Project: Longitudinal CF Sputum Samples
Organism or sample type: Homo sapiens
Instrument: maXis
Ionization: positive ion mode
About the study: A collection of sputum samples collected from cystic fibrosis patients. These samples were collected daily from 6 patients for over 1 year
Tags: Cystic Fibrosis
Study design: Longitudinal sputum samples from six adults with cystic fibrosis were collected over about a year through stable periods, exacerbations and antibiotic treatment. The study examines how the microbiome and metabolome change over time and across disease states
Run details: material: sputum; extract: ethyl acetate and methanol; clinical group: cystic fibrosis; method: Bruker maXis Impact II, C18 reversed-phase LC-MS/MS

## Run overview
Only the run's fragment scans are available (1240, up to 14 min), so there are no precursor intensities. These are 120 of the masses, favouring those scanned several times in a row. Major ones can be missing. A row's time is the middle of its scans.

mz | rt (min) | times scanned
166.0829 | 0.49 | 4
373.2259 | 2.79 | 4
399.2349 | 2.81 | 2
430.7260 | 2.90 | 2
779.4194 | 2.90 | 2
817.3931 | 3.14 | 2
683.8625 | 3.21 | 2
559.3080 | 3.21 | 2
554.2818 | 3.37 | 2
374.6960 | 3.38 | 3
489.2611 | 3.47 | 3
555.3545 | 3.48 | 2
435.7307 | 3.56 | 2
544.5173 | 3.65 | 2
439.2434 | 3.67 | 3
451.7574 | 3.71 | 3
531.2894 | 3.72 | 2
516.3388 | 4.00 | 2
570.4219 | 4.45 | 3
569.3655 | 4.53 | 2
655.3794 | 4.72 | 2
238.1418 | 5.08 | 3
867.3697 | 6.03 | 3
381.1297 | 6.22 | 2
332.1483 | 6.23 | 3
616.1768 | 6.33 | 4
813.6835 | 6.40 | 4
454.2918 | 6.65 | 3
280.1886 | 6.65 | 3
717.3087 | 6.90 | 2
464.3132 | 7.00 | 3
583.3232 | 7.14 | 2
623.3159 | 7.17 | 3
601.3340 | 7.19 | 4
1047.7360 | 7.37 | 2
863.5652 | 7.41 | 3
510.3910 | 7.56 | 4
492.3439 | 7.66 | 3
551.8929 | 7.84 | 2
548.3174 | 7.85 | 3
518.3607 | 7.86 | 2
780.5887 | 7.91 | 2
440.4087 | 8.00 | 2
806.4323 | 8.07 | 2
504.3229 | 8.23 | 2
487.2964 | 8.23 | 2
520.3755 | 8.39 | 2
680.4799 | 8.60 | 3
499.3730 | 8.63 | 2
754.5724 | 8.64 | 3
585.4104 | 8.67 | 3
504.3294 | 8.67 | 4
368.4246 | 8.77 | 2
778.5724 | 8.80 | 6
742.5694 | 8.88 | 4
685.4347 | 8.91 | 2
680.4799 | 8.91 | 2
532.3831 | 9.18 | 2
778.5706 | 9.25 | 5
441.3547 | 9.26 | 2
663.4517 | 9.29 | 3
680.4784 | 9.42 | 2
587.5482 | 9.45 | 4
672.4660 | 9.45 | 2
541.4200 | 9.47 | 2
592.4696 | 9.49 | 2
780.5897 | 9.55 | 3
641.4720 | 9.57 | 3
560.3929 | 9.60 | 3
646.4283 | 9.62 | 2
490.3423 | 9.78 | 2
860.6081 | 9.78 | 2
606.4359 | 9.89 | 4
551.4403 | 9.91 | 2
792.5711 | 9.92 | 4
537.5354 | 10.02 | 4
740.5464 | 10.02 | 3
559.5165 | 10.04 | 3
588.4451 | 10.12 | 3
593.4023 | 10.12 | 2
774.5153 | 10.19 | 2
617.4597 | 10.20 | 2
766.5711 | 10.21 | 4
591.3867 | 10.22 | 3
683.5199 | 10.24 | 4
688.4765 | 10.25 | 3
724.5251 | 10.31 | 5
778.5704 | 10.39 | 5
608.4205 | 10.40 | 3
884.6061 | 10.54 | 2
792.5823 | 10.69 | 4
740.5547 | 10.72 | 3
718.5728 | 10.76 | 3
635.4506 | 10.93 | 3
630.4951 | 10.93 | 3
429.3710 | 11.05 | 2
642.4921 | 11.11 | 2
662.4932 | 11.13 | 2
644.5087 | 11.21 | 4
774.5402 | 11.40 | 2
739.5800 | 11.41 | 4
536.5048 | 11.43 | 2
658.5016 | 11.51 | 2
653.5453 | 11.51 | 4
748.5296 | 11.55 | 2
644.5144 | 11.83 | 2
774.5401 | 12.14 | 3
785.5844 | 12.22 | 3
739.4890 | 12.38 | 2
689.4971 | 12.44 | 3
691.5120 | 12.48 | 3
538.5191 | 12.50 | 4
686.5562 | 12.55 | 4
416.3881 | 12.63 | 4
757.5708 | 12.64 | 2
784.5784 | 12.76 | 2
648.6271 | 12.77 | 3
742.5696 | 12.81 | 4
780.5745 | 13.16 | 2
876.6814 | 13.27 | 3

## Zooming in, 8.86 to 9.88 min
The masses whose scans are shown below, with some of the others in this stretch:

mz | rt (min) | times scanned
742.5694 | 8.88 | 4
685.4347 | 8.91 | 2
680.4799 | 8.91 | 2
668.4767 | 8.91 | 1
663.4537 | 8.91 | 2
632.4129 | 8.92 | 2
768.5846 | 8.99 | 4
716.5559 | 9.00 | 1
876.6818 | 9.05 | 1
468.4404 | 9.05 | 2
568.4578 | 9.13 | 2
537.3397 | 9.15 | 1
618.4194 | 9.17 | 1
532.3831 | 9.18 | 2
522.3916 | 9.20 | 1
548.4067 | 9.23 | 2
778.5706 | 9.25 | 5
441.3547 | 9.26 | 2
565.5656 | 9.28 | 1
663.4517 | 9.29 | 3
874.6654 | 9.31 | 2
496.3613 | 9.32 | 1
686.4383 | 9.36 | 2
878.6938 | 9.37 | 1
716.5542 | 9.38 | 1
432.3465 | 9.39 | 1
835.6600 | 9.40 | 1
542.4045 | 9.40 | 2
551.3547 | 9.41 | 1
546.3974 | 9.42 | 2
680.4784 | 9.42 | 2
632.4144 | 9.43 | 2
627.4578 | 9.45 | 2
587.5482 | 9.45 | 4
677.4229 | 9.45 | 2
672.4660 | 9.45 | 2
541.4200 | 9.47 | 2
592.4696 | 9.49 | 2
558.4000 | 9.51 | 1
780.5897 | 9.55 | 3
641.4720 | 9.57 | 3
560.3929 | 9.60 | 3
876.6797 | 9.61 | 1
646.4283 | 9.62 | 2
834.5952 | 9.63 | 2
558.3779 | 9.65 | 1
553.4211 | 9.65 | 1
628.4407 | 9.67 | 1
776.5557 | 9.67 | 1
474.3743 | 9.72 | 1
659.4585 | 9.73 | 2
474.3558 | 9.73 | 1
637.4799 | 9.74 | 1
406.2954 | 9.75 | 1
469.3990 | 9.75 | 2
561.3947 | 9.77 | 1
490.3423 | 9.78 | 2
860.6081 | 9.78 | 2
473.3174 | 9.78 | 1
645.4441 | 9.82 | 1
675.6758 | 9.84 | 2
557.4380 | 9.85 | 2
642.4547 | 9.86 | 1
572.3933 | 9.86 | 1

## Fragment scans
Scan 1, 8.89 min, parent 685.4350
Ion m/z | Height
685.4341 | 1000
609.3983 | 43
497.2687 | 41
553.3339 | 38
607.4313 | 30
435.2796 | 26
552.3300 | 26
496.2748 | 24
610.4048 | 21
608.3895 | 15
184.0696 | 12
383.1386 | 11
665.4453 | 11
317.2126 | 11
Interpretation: Likely Tris(2,4-di-tert-butylphenyl)phosphate, CC(C)(C)c1ccc(OP(=O)(Oc2ccc(C(C)(C)C)cc2C(C)(C)C)Oc2ccc(C(C)(C)C)cc2C(C)(C)C)c(C(C)(C)C)c1 (C42H63O4P, [M+Na]+). Confidence 0.75. Likely class: Organic phosphoric acids and derivatives. This ion alone may not settle the call.

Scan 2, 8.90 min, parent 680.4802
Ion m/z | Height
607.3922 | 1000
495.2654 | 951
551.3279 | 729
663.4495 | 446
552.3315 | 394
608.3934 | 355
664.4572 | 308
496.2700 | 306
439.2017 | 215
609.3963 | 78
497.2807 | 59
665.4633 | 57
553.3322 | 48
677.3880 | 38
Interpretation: Appears at about the same time as scan 1, and the two masses fit one molecule, C42H63O4P, as [M+Na]+ there and [M+NH4]+ here. Precursor loses NH3 to 663.4495. Likely Tris(2,4-di-tert-butylphenyl)phosphate, CC(C)(C)c1ccc(OP(=O)(Oc2ccc(C(C)(C)C)cc2C(C)(C)C)Oc2ccc(C(C)(C)C)cc2C(C)(C)C)c(C(C)(C)C)c1 or a close isomer (C42H63O4P, [M+NH4]+). Confidence 0.74. Likely class: Organic phosphoric acids and derivatives.
Chance of each structure for C42H63O4P [M+NH4]+:
- Tris(2,4-di-tert-butylphenyl)phosphate, CC(C)(C)c1ccc(OP(=O)(Oc2ccc(C(C)(C)C)cc2C(C)(C)C)Oc2ccc(C(C)(C)C)cc2C(C)(C)C)c(C(C)(C)C)c1, p=0.37
- other, p=0.63

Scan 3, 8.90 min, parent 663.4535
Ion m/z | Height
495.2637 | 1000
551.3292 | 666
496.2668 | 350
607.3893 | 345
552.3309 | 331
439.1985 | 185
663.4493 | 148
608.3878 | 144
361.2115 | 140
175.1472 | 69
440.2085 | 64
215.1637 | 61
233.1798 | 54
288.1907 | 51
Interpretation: Appears at about the same time as scan 1, and together they fit one molecule, C42H63O4P, as [M+Na]+ there and [M+H]+ here. Precursor loses C4H8 to 607.3893. Likely Tris(2,4-di-tert-butylphenyl)phosphate, CC(C)(C)c1ccc(OP(=O)(Oc2ccc(C(C)(C)C)cc2C(C)(C)C)Oc2ccc(C(C)(C)C)cc2C(C)(C)C)c(C(C)(C)C)c1 or a close isomer (C42H63O4P, [M+H]+). Confidence 0.72. Likely class: Organic phosphoric acids and derivatives.
Chance of each structure for C42H63O4P [M+H]+:
- Tris(2,4-di-tert-butylphenyl)phosphate, CC(C)(C)c1ccc(OP(=O)(Oc2ccc(C(C)(C)C)cc2C(C)(C)C)Oc2ccc(C(C)(C)C)cc2C(C)(C)C)c(C(C)(C)C)c1, p=0.40
- other, p=0.60

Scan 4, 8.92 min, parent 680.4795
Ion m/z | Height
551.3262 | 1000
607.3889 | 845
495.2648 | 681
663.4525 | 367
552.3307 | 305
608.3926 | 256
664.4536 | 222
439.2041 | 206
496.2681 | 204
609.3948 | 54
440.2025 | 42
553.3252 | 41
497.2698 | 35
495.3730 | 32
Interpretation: Elutes with scan 1, and together they fit one molecule, C42H63O4P, as [M+Na]+ there and [M+NH4]+ here. Precursor loses NH3 to 663.4525. Likely Tris(2,4-di-tert-butylphenyl)phosphate, CC(C)(C)c1ccc(OP(=O)(Oc2ccc(C(C)(C)C)cc2C(C)(C)C)Oc2ccc(C(C)(C)C)cc2C(C)(C)C)c(C(C)(C)C)c1 or a close isomer (C42H63O4P, [M+NH4]+). Confidence 0.74. Likely class: Organic phosphoric acids and derivatives.
Chance of each structure for C42H63O4P [M+NH4]+:
- Tris(2,4-di-tert-butylphenyl)phosphate, CC(C)(C)c1ccc(OP(=O)(Oc2ccc(C(C)(C)C)cc2C(C)(C)C)Oc2ccc(C(C)(C)C)cc2C(C)(C)C)c(C(C)(C)C)c1, p=0.37
- other, p=0.63

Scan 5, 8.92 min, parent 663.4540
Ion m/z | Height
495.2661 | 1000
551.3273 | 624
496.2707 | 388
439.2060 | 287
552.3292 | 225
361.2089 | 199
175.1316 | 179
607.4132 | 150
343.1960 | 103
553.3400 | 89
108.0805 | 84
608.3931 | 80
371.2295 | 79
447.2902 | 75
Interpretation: Comes out with scan 1, and the two masses fit one molecule, C42H63O4P, as [M+Na]+ there and [M+H]+ here. Likely Tris(2,4-di-tert-butylphenyl)phosphate, CC(C)(C)c1ccc(OP(=O)(Oc2ccc(C(C)(C)C)cc2C(C)(C)C)Oc2ccc(C(C)(C)C)cc2C(C)(C)C)c(C(C)(C)C)c1 (C42H63O4P, [M+H]+). Confidence 0.76.
Chance of each structure for C42H63O4P [M+H]+:
- Tris(2,4-di-tert-butylphenyl)phosphate, CC(C)(C)c1ccc(OP(=O)(Oc2ccc(C(C)(C)C)cc2C(C)(C)C)Oc2ccc(C(C)(C)C)cc2C(C)(C)C)c(C(C)(C)C)c1, p=0.76
- other, p=0.24

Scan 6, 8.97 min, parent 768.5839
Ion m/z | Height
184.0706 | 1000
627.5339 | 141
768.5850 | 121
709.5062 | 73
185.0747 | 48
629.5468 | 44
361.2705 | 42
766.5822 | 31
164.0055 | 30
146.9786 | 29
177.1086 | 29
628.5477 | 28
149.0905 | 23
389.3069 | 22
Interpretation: Best ion formula, uncertain: C44H83NO7P+. A better scan would help confirm this.

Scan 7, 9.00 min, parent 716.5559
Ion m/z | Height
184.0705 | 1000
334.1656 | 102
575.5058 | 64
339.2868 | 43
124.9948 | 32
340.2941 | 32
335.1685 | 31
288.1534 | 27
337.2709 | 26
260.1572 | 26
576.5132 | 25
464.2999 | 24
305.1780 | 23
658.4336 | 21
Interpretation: Ion formula C40H79NO7P+; adduct and structure open.

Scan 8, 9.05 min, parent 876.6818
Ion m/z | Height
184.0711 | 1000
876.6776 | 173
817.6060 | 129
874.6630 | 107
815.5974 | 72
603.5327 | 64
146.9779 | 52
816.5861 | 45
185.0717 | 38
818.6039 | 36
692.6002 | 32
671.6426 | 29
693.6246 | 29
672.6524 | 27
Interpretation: Precursor loses C3H9N to 817.6060. Best ion formula, uncertain: C52H95NO7P+. A better scan would help confirm this. Confidence 0.73.

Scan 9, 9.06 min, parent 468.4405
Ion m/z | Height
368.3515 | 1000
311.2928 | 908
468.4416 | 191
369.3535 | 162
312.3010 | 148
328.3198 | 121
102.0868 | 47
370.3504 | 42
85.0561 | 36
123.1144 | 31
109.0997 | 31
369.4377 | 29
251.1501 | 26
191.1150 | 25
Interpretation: Fragment formulas: 368.3515 C23H46NO2+, 328.3198 C20H42NO2+, 311.2928 C20H39O2+. Tentatively CCCCCCCCCCCCCCCCCC(=O)OCCN1C(C)(C)CC(O)CC1(C)C or a related isomer (C29H57NO3, [M+H]+). Confidence 0.60. Likely class: Fatty Acyls.

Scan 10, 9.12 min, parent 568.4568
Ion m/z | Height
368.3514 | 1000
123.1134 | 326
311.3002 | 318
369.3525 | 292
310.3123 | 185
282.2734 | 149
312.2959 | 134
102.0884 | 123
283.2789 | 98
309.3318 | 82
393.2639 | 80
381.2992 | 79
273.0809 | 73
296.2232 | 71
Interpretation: Best ion formula, uncertain: C33H62NO6+. A better scan would help confirm this.

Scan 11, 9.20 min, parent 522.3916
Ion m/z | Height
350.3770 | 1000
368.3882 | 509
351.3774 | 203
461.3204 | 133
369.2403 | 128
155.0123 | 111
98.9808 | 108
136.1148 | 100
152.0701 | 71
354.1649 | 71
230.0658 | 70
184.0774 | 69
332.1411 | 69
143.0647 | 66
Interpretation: Tentatively the lipid LPE O-22:1 (C27H56NO6P, [M+H]+). Confidence 0.52.

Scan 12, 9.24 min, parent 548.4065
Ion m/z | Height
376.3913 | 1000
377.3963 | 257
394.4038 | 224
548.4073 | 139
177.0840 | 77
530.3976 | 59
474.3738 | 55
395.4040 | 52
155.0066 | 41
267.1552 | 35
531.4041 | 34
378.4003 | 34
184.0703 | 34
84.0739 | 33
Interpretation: Fragments: 530.3976 C29H57NO5P+, 394.4038 C26H52NO+, 376.3913 C26H50N+. Probably LPE O-24:2, C29H58NO6P, as [M+H]+. Confidence 0.79.

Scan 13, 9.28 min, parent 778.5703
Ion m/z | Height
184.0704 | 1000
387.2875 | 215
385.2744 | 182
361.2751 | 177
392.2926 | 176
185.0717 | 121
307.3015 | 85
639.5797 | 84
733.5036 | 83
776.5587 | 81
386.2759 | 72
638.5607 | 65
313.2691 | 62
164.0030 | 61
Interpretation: Best ion formula, uncertain: C45H81NO7P+.

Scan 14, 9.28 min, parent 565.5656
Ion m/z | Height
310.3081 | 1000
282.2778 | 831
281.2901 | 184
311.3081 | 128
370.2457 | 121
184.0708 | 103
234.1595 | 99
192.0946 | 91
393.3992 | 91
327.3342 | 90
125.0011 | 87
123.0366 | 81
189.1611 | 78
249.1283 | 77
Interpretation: Assigned product ions: 327.3342 C20H43N2O+, 310.3081 C20H40NO+, 282.2778 C18H36NO+. Best ion formula, uncertain: C36H73N2O2+. Confidence 0.58.
Chance of each structure for C36H72N2O2 [M+H]+:
- N-[2-(hexadecanoylamino)ethyl]octadecanamide, CCCCCCCCCCCCCCCCCC(=O)NCCNC(=O)CCCCCCCCCCCCCCC, p=0.20
- N-[4-(hexadecanoylamino)butyl]hexadecanamide, CCCCCCCCCCCCCCCC(=O)NCCCCNC(=O)CCCCCCCCCCCCCCC, p=0.07
- other, p=0.73

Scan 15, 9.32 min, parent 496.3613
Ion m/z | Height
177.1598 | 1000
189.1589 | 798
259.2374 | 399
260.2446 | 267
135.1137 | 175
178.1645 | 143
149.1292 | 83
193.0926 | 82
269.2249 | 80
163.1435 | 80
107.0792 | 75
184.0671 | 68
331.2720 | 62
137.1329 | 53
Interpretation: Ion formula C28H50NO6+; adduct and structure open. A better scan would help confirm this. Much of the strong signal is not assigned to this ion.

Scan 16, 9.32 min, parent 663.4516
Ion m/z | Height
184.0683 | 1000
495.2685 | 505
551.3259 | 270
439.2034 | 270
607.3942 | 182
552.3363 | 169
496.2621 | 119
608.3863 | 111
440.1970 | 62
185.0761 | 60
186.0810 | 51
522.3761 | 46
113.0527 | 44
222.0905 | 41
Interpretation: Ion formula C42H64O4P+; adduct and structure open. Confidence 0.97. Likely class: Organic phosphoric acids and derivatives.

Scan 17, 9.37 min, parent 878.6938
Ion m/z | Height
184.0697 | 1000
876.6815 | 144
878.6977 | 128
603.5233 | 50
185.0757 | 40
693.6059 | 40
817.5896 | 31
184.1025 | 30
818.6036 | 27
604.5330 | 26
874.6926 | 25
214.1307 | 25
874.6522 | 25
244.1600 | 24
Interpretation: Best ion formula, uncertain: C52H97NO7P+. A better scan would help confirm this.

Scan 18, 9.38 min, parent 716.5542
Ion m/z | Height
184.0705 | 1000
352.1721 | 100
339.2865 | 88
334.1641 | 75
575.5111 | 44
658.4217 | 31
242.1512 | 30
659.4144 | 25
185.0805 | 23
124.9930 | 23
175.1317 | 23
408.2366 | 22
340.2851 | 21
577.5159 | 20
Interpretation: Best ion formula, uncertain: C40H79NO7P+.

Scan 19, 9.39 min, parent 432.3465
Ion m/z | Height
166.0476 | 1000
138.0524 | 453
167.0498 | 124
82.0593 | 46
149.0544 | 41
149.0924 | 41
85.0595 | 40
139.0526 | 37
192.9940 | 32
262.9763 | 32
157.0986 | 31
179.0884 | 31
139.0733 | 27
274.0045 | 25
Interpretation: Best ion formula, uncertain: C27H46NO3+. A better scan would help confirm this. Much of the strong signal is not assigned to this ion.

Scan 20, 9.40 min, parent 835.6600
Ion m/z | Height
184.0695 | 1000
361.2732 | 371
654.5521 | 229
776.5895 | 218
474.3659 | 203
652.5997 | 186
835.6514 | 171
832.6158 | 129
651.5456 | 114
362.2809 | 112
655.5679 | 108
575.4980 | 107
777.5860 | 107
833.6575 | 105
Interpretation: Precursor loses C3H9N to 776.5895. Ion formula C47H93N2NaO6P+; adduct and structure open. Confidence 0.91. Likely class: Sphingolipids. A better scan would help confirm this.

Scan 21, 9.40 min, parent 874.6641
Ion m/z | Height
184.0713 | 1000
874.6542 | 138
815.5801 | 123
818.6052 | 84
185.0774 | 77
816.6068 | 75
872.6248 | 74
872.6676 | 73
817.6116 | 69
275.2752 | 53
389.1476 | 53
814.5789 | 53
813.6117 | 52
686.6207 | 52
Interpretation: Tentatively the lipid PC O-44:7 (C52H92NO7P, [M+H]+). Confidence 0.58.

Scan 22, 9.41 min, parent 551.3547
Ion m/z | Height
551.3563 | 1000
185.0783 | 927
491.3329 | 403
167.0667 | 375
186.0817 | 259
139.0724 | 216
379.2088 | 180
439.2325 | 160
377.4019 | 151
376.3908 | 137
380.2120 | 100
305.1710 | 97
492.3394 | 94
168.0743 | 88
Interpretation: Precursor loses C2H4O2 to 491.3329. Likely formula C29H52O8 ([M+Na]+, ion C29H52NaO8+). Confidence 0.81.

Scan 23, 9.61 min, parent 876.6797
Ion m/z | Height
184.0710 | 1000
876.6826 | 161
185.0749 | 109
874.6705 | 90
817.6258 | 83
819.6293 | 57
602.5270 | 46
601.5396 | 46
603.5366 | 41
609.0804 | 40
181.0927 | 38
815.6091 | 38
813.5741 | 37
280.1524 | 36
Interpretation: Level 3: PC O-44:6 | C52H94NO7P | [M+H]+.

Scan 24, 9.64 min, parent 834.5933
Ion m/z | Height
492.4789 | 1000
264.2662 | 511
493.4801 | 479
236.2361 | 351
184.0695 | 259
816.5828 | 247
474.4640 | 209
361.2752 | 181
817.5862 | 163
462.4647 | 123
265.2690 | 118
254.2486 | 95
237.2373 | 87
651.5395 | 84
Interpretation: Likely formula C44H83NO13 ([M+H]+, ion C44H84NO13+). Confidence 0.97. Likely class: Sphingolipids.

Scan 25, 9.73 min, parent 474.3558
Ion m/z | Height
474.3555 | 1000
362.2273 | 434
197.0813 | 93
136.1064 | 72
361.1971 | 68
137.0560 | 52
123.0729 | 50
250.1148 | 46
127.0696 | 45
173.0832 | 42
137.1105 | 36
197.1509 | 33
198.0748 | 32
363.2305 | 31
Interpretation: Fragments: 198.0748 C9H12NO4+, 197.0813 C10H13O4+. Best ion formula, uncertain: C29H48NO4+.

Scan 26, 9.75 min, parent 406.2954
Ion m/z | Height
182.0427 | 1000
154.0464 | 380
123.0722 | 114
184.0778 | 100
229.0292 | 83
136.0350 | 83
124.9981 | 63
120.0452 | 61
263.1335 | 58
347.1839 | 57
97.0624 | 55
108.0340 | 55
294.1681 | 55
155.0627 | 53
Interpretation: Best ion formula, uncertain: C24H40NO4+. Confidence 0.70.
Chance of each structure for C24H39NO4 [M+H]+:
- dioctyl 4-aminobenzene-1,2-dicarboxylate, CCCCCCCCOC(=O)c1ccc(N)cc1C(=O)OCCCCCCCC, p=0.13
- other, p=0.87

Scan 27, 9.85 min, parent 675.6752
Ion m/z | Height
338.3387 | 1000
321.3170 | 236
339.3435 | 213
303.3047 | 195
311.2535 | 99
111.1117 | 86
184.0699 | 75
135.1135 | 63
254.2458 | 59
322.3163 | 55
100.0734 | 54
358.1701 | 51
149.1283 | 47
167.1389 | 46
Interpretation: Ion formula C44H87N2O2+; adduct and structure open. Confidence 0.99. Likely class: Fatty Acyls.

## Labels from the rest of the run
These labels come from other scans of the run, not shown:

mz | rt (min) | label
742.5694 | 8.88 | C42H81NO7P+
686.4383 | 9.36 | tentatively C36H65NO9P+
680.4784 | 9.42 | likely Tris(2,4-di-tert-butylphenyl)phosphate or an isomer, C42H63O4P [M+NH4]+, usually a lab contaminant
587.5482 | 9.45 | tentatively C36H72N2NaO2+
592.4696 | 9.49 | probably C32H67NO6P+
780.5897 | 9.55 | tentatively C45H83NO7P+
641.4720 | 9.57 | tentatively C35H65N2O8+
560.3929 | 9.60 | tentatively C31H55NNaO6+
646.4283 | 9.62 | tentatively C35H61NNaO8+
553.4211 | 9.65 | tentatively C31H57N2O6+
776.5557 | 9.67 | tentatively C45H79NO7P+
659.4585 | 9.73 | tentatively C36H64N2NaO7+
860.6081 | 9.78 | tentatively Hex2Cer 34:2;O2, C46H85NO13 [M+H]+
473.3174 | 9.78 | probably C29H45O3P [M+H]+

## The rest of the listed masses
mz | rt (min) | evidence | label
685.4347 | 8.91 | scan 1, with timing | probably [M+Na]+ of the molecule that gives 663.4537 (likely Tris(2,4-di-tert-butylphenyl)phosphate or an isomer), usually a lab contaminant
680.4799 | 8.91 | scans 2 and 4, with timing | probably [M+NH4]+ of the molecule that gives 663.4537 (likely Tris(2,4-di-tert-butylphenyl)phosphate or an isomer), usually a lab contaminant
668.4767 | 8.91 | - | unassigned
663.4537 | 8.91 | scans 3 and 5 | likely Tris(2,4-di-tert-butylphenyl)phosphate or an isomer, C42H63O4P [M+H]+, usually a lab contaminant
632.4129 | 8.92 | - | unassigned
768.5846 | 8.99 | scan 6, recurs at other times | tentatively C44H83NO7P+ (perhaps background, or a peak's tail)
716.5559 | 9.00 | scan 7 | probably C40H79NO7P+
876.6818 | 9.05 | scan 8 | tentatively C52H95NO7P+
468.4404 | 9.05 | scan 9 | tentatively CCCCCCCCCCCCCCCCCC(=O)OCCN1C(C)(C)CC(O)CC1(C)C or an isomer, C29H57NO3 [M+H]+, usually a lab contaminant
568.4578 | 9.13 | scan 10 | tentatively C33H62NO6+
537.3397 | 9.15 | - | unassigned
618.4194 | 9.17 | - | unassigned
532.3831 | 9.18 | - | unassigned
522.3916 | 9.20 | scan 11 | tentatively LPE O-22:1, C27H56NO6P [M+H]+
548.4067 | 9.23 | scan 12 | likely LPE O-24:2, C29H58NO6P [M+H]+
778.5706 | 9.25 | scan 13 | tentatively C45H81NO7P+
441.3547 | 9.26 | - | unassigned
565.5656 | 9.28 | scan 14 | tentatively C36H73N2O2+
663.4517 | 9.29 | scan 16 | C42H64O4P+
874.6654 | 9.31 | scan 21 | tentatively PC O-44:7, C52H92NO7P [M+H]+
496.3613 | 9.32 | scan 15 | probably C28H50NO6+ (the spectrum may be mixed)
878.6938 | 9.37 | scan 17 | tentatively C52H97NO7P+
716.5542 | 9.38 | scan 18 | tentatively C40H79NO7P+
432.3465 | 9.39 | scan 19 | tentatively C27H46NO3+ (the spectrum may be mixed)
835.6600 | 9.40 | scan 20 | probably C47H93N2NaO6P+
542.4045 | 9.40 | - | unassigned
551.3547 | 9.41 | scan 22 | probably C29H52O8 [M+Na]+
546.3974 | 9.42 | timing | probably [M+NH4]+ of the molecule that gives 551.3547 (C29H52O8)
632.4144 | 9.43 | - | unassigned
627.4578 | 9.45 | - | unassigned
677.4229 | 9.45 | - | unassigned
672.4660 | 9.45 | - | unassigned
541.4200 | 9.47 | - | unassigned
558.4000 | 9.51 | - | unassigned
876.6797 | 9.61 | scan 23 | PC O-44:6, C52H94NO7P [M+H]+
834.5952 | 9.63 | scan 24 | probably C44H83NO13 [M+H]+
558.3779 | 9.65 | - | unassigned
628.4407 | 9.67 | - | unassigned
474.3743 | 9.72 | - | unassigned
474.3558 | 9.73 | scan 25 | tentatively C29H48NO4+
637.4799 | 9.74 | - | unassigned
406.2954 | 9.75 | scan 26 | tentatively C24H40NO4+
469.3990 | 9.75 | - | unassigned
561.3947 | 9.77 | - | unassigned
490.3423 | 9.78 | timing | probably [M+NH4]+ of the molecule that gives 473.3174 (C29H45O3P)
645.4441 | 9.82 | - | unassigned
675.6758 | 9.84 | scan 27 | C44H87N2O2+
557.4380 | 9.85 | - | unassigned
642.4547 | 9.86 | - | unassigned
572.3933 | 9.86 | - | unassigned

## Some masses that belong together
- At 8.91 min, 3 masses probably come from one molecule, likely Tris(2,4-di-tert-butylphenyl)phosphate or an isomer (C42H63O4P), usually a lab contaminant: 663.4537 [M+H]+, 685.4347 [M+Na]+ and 680.4799 [M+NH4]+.
- At 9.41 min, 2 masses probably come from one molecule, C29H52O8: 551.3547 [M+Na]+ and 546.3974 [M+NH4]+.
- At 9.78 min, 2 masses probably come from one molecule, C29H45O3P: 473.3174 [M+H]+ and 490.3423 [M+NH4]+.